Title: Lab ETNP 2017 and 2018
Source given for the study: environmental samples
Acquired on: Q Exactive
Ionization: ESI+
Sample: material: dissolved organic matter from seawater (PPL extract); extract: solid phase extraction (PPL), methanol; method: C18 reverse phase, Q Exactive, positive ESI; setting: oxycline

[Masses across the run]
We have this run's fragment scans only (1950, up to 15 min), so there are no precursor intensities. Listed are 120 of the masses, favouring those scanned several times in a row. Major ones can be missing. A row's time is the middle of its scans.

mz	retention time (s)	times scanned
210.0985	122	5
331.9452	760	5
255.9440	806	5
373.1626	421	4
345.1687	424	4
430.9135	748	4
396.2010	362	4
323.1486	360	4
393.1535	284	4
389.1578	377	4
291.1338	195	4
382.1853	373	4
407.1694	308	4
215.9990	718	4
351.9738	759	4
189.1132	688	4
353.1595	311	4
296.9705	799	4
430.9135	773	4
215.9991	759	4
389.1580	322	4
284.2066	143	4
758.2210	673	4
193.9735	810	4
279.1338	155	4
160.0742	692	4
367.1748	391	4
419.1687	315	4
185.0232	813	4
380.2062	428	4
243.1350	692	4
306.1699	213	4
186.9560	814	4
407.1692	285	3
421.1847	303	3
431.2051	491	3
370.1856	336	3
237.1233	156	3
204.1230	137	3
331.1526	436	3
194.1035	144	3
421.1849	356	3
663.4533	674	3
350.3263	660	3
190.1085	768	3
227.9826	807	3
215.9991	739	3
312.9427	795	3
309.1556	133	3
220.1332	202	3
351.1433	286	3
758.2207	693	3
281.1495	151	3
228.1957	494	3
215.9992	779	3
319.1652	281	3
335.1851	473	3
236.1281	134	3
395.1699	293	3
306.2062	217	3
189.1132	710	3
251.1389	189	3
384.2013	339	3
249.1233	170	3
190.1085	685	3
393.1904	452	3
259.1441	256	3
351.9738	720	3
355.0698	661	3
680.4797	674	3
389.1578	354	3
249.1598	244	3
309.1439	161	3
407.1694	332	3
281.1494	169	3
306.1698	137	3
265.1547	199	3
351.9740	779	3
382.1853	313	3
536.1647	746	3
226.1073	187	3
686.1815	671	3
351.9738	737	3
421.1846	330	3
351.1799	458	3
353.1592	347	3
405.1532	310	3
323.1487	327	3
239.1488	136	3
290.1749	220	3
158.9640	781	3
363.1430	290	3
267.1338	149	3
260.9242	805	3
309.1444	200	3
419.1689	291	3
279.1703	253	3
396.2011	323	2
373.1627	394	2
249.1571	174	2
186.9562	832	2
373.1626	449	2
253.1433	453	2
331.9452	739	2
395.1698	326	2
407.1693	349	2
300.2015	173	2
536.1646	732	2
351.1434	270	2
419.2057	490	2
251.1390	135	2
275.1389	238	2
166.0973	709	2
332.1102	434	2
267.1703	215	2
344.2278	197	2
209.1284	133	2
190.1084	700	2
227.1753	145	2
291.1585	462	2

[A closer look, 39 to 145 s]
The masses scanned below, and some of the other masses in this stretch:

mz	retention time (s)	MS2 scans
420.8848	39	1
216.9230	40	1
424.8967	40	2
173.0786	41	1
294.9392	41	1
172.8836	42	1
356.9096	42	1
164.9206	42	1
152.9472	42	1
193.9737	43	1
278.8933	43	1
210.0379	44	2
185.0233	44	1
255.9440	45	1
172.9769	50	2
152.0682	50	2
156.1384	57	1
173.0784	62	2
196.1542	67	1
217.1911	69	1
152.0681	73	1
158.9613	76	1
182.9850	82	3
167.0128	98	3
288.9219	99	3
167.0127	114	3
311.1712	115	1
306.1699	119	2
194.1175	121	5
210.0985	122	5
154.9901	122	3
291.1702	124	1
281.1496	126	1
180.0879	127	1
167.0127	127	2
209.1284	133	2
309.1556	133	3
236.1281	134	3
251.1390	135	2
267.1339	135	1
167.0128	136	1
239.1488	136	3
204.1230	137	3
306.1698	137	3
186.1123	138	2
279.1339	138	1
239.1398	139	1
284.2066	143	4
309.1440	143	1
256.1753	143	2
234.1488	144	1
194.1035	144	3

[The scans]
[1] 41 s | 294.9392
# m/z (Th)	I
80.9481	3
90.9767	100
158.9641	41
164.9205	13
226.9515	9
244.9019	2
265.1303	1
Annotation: Likely salt cluster ion.

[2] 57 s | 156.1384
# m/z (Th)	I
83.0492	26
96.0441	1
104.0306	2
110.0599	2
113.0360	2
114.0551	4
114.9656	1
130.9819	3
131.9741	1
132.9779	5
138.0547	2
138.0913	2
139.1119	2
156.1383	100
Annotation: Composition C9H18NO+; not identified further.
Peak assignments:
- 156.1383 C9H18NO+ (precursor)
- 139.1119 C9H15O+ (NH3 lost)
- 83.0492 C5H7O+ (C4H11N lost)

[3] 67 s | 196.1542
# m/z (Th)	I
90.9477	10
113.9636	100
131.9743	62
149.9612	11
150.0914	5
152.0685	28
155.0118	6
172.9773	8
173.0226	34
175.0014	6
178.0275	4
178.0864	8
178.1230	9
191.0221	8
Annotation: Likely inorganic or metal-containing ion. This scan alone may not settle the call.

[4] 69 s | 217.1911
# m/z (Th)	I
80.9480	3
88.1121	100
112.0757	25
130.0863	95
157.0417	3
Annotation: Tentative composition C11H25N2O2+.
Peak assignments:
- 130.0863 C6H12NO2+ (C5H13N lost)
- 112.0757 C6H10NO+
- 88.1121 C5H14N+

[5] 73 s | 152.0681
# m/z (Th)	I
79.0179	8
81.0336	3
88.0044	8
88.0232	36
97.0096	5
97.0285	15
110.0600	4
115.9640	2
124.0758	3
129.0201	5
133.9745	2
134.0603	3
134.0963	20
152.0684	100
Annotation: Composition C6H11NNaO2+; not identified further. Another ion of the same compound would help confirm this.

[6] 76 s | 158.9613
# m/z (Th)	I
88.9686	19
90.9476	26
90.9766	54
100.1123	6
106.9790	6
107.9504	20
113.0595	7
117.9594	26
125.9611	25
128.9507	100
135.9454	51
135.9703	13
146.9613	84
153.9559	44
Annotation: Likely salt cluster ion.

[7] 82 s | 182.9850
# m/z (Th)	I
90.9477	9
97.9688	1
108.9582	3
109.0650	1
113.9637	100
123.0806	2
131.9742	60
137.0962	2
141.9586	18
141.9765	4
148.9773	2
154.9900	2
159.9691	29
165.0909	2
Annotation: Likely inorganic or metal-containing ion.

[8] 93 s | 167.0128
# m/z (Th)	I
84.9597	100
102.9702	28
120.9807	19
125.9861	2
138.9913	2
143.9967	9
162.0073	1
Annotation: Likely inorganic or metal-containing ion.

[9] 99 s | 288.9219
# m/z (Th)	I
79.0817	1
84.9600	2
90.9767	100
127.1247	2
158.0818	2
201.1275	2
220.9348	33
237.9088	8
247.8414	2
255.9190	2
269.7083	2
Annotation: Likely inorganic or metal-containing ion.

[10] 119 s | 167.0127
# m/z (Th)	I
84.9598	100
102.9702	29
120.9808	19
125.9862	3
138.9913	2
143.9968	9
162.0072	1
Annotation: Likely inorganic or metal-containing ion.

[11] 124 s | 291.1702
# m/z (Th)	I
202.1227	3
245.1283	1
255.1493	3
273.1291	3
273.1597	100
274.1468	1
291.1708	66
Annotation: [M+H]+ of C16H22N2O3; a weak lead is Procaterol, CCC(NC(C)C)C(O)c1ccc(O)c2nc(O)ccc12 or something close to it.
Peak assignments:
- 291.1708 C16H23N2O3+ (precursor)
- 273.1597 C16H21N2O2+ (H2O lost)
Ranked candidates for C16H22N2O3 [M+H]+:
- 0.39 Procaterol, CCC(NC(C)C)C(O)c1ccc(O)c2nc(O)ccc12
- 0.03 CC1CC23NC4CCN2C(=O)CCC32C(CC(=O)C42)C1O (in silico)
- 0.58 other

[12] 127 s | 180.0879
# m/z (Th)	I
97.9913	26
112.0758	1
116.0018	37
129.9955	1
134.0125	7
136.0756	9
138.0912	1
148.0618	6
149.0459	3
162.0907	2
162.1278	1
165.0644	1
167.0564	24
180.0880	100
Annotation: Tentative composition C7H10N5O+. The call may need more than this one scan.

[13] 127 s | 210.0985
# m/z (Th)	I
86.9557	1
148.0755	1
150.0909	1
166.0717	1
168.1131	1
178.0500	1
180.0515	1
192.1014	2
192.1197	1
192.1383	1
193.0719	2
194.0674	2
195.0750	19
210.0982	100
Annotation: C8H12N5O2+; most likely C8H11N5O2 as [M+H]+. No structure assigned.
Peak assignments:
- 210.0982 C8H12N5O2+ (precursor)
- 195.0750 C7H9N5O2+•
- 194.0674 C7H8N5O2+ (CH4 lost)
- 193.0719 C8H9N4O2+ (NH3 lost)
- 180.0515 C6H6N5O2+ (C2H6 lost)
Ranked candidates for C8H11N5O2 [M+H]+:
- 0.09 2-amino-6-methoxy-7,9-dimethylpurin-8-one, COc1nc(N)nc2c1n(C)c(=O)n2C
- 0.05 8-hydroxy-6-imino-1,3,9-trimethylpurin-2-one, Cn1c(=N)c2nc(O)n(C)c2n(C)c1=O
- 0.86 other

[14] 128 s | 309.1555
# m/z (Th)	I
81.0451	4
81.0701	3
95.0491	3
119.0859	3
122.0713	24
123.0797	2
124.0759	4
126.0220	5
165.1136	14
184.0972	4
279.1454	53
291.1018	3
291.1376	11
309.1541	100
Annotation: Tentative composition C14H21N4O4+. This scan alone may not settle the call.
Peak assignments:
- 309.1541 C14H21N4O4+ (precursor)
- 279.1454 C13H19N4O3+ (CH2O lost)
- 184.0972 C9H14NO3+
- 165.1136 C8H13N4+
- 123.0797 C8H11O+
- 122.0713 C6H8N3+
- 119.0859 C9H11+
- 95.0491 C6H7O+
- 81.0701 C6H9+
- 81.0451 C4H5N2+

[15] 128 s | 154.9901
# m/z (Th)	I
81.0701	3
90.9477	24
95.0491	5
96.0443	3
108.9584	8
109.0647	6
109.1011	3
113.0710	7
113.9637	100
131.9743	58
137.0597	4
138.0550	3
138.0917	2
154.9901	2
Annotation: Likely iron adduct ion: FeC4H7N2O+.

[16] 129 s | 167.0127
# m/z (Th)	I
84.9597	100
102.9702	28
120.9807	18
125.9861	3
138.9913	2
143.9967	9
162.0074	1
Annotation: Likely inorganic or metal-containing ion.

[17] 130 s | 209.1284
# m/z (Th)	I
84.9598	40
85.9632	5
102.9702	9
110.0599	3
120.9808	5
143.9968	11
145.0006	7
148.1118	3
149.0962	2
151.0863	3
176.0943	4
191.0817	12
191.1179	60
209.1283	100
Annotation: Tentative composition C11H17N2O2+.

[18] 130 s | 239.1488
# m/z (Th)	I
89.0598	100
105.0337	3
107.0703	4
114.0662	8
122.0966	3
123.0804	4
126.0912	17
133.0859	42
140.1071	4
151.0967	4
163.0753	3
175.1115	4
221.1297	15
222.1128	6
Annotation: Low-mass fragments fit 133.0859 C6H13O3+, 126.0912 C7H12NO+, 114.0662 C4H8N3O+, 89.0598 C4H9O2+. Often a marker: 133.0859 (polyethylene glycol unit), 89.0598 (polyethylene glycol unit); isomers are possible.

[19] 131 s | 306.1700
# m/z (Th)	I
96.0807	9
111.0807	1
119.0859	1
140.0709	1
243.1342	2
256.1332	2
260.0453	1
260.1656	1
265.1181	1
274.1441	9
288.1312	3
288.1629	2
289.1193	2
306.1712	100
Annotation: Tentative composition C17H24NO4+.
Peak assignments:
- 306.1712 C17H24NO4+ (precursor)
- 274.1441 C16H20NO3+ (CH4O lost)
- 256.1332 C16H18NO2+
- 140.0709 C7H10NO2+
- 119.0859 C9H11+
- 111.0807 C7H11O+
- 96.0807 C6H10N+

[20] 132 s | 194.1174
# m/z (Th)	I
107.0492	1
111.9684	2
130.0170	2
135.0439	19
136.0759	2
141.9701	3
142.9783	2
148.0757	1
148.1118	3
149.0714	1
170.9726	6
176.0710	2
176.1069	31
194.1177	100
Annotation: C11H16NO2+; most likely C11H15NO2 as [M+H]+. No structure assigned.
Peak assignments:
- 194.1177 C11H16NO2+ (precursor)
- 176.1069 C11H14NO+ (H2O lost)
- 148.1118 C10H14N+ (CH2O2 lost)
- 148.0757 C9H10NO+ (C2H6O lost)
- 136.0759 C8H10NO+ (C3H6O lost)
- 135.0439 C8H7O2+ (C3H9N lost)
- 107.0492 C7H7O+ (C4H9NO lost)

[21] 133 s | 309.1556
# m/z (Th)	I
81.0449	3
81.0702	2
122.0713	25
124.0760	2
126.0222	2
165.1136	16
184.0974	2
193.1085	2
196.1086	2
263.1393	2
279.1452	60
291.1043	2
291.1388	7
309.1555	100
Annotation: Tentative composition C14H21N4O4+. This scan alone may not settle the call.
Peak assignments:
- 309.1555 C14H21N4O4+ (precursor)
- 279.1452 C13H19N4O3+ (CH2O lost)
- 165.1136 C8H13N4+
- 122.0713 C6H8N3+
- 81.0449 C4H5N2+

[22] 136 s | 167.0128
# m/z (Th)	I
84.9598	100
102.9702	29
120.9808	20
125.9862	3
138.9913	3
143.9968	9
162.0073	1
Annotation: Likely inorganic or metal-containing ion.

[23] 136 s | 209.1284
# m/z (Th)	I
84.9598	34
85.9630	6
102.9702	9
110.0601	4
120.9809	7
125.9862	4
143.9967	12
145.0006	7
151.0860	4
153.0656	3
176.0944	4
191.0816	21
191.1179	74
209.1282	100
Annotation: Tentative composition C11H17N2O2+.

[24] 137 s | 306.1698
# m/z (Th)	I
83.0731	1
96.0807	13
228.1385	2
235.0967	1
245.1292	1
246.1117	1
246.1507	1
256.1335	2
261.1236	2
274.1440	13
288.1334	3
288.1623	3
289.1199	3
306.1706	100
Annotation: Tentative composition C17H24NO4+.
Peak assignments:
- 306.1706 C17H24NO4+ (precursor)
- 274.1440 C16H20NO3+ (CH4O lost)
- 256.1335 C16H18NO2+
- 246.1117 C14H16NO3+ (C3H8O lost)
- 235.0967 C13H15O4+ (C4H9N lost)
- 228.1385 C15H18NO+ (C2H6O3 lost)
- 96.0807 C6H10N+

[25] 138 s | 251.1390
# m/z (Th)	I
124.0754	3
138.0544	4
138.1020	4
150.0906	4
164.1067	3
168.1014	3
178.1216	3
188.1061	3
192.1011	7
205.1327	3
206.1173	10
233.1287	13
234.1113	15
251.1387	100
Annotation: Composition C13H19N2O3+; not identified further.
Peak assignments:
- 251.1387 C13H19N2O3+ (precursor)
- 233.1287 C13H17N2O2+ (H2O lost)
- 206.1173 C12H16NO2+ (CH3NO lost)
- 205.1327 C12H17N2O+ (CH2O2 lost)
- 192.1011 C11H14NO2+ (C2H5NO lost)
- 188.1061 C12H14NO+ (CH5NO2 lost)
- 168.1014 C9H14NO2+ (C4H5NO lost)
- 164.1067 C10H14NO+ (C3H5NO2 lost)
- 150.0906 C9H12NO+
- 138.0544 C7H8NO2+
- 124.0754 C7H10NO+

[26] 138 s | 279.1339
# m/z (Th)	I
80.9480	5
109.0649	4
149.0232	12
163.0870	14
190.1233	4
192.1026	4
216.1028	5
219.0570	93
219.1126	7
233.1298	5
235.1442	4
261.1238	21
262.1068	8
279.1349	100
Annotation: Composition C14H19N2O4+; not identified further. This scan alone may not settle the call.

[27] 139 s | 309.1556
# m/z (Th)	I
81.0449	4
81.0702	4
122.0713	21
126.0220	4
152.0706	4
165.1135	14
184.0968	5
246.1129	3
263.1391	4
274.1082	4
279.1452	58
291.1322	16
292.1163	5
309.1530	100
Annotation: Precursor loses CH2O to 279.1452. Low-mass fragments fit 165.1135 C8H13N4+, 152.0706 C8H10NO2+, 122.0713 C6H8N3+, 81.0702 C6H9+, 81.0449 C4H5N2+. Candidate ion formulas, none certain: C14H21N4O4+ 0.28.

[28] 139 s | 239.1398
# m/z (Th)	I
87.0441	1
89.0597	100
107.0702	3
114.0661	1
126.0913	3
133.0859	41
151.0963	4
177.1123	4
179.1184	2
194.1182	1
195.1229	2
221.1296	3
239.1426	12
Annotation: C12H19N2O3+; most likely C12H18N2O3 as [M+H]+. No structure assigned.
Ranked candidates for C12H18N2O3 [M+H]+:
- 0.15 Secobarbital, C=CCC1(C(C)CCC)C(O)=NC(=O)N=C1O
- 0.85 other

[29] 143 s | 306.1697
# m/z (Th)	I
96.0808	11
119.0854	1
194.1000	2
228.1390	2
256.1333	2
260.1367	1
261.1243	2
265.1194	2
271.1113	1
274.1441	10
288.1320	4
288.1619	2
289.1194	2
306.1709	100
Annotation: C17H24NO4+; most likely C17H23NO4 as [M+H]+. No structure assigned.
Peak assignments:
- 306.1709 C17H24NO4+ (precursor)
- 274.1441 C16H20NO3+ (CH4O lost)
- 256.1333 C16H18NO2+
- 228.1390 C15H18NO+ (C2H6O3 lost)
- 119.0854 C9H11+
- 96.0808 C6H10N+
Ranked candidates for C17H23NO4 [M+H]+:
- 0.18 COC1CC=C2CCN3CCCC4(O)COC(=O)C=C4C23C1
- 0.82 other

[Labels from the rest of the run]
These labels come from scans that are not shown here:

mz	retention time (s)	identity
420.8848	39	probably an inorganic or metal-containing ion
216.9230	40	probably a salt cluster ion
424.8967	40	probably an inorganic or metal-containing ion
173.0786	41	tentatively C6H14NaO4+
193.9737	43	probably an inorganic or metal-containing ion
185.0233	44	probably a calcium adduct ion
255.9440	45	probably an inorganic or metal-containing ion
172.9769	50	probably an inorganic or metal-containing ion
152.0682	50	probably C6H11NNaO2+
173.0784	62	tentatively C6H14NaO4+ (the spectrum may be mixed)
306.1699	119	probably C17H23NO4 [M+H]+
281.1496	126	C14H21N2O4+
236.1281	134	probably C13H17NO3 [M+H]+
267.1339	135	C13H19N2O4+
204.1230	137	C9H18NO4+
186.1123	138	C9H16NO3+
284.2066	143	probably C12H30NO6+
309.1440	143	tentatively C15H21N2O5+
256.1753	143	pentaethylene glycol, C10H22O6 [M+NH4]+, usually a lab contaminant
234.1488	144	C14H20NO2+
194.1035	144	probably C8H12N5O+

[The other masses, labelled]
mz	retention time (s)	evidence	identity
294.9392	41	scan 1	probably a salt cluster ion
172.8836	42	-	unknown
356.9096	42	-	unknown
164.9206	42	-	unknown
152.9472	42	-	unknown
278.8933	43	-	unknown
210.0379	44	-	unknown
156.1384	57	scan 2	C9H18NO+
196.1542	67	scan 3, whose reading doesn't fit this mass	unknown
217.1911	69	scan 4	tentatively C11H25N2O2+
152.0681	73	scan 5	probably C6H11NNaO2+
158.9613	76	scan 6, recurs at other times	probably a salt cluster ion (perhaps background, or a peak's tail)
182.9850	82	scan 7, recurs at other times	probably an inorganic or metal-containing ion (perhaps background, or a peak's tail)
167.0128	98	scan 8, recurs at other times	probably an inorganic or metal-containing ion (perhaps background, or a peak's tail)
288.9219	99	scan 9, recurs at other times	probably an inorganic or metal-containing ion (perhaps background, or a peak's tail)
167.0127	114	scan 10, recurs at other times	probably an inorganic or metal-containing ion (perhaps background, or a peak's tail)
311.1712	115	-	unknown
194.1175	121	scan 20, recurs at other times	probably C11H15NO2 [M+H]+ (perhaps background, or a peak's tail)
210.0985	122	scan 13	probably C8H11N5O2 [M+H]+
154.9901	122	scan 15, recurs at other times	probably an iron adduct ion (perhaps background, or a peak's tail)
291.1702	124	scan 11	tentatively Procaterol or an isomer, C16H22N2O3 [M+H]+
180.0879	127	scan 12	tentatively C7H10N5O+
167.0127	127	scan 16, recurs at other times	probably an inorganic or metal-containing ion (perhaps background, or a peak's tail)
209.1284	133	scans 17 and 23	tentatively C11H17N2O2+
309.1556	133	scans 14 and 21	tentatively C14H21N4O4+
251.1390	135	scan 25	C13H19N2O3+
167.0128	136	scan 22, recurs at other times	probably an inorganic or metal-containing ion (perhaps background, or a peak's tail)
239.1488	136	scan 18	unknown
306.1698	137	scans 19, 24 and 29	probably C17H23NO4 [M+H]+
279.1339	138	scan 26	probably C14H19N2O4+
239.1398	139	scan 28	probably C12H18N2O3 [M+H]+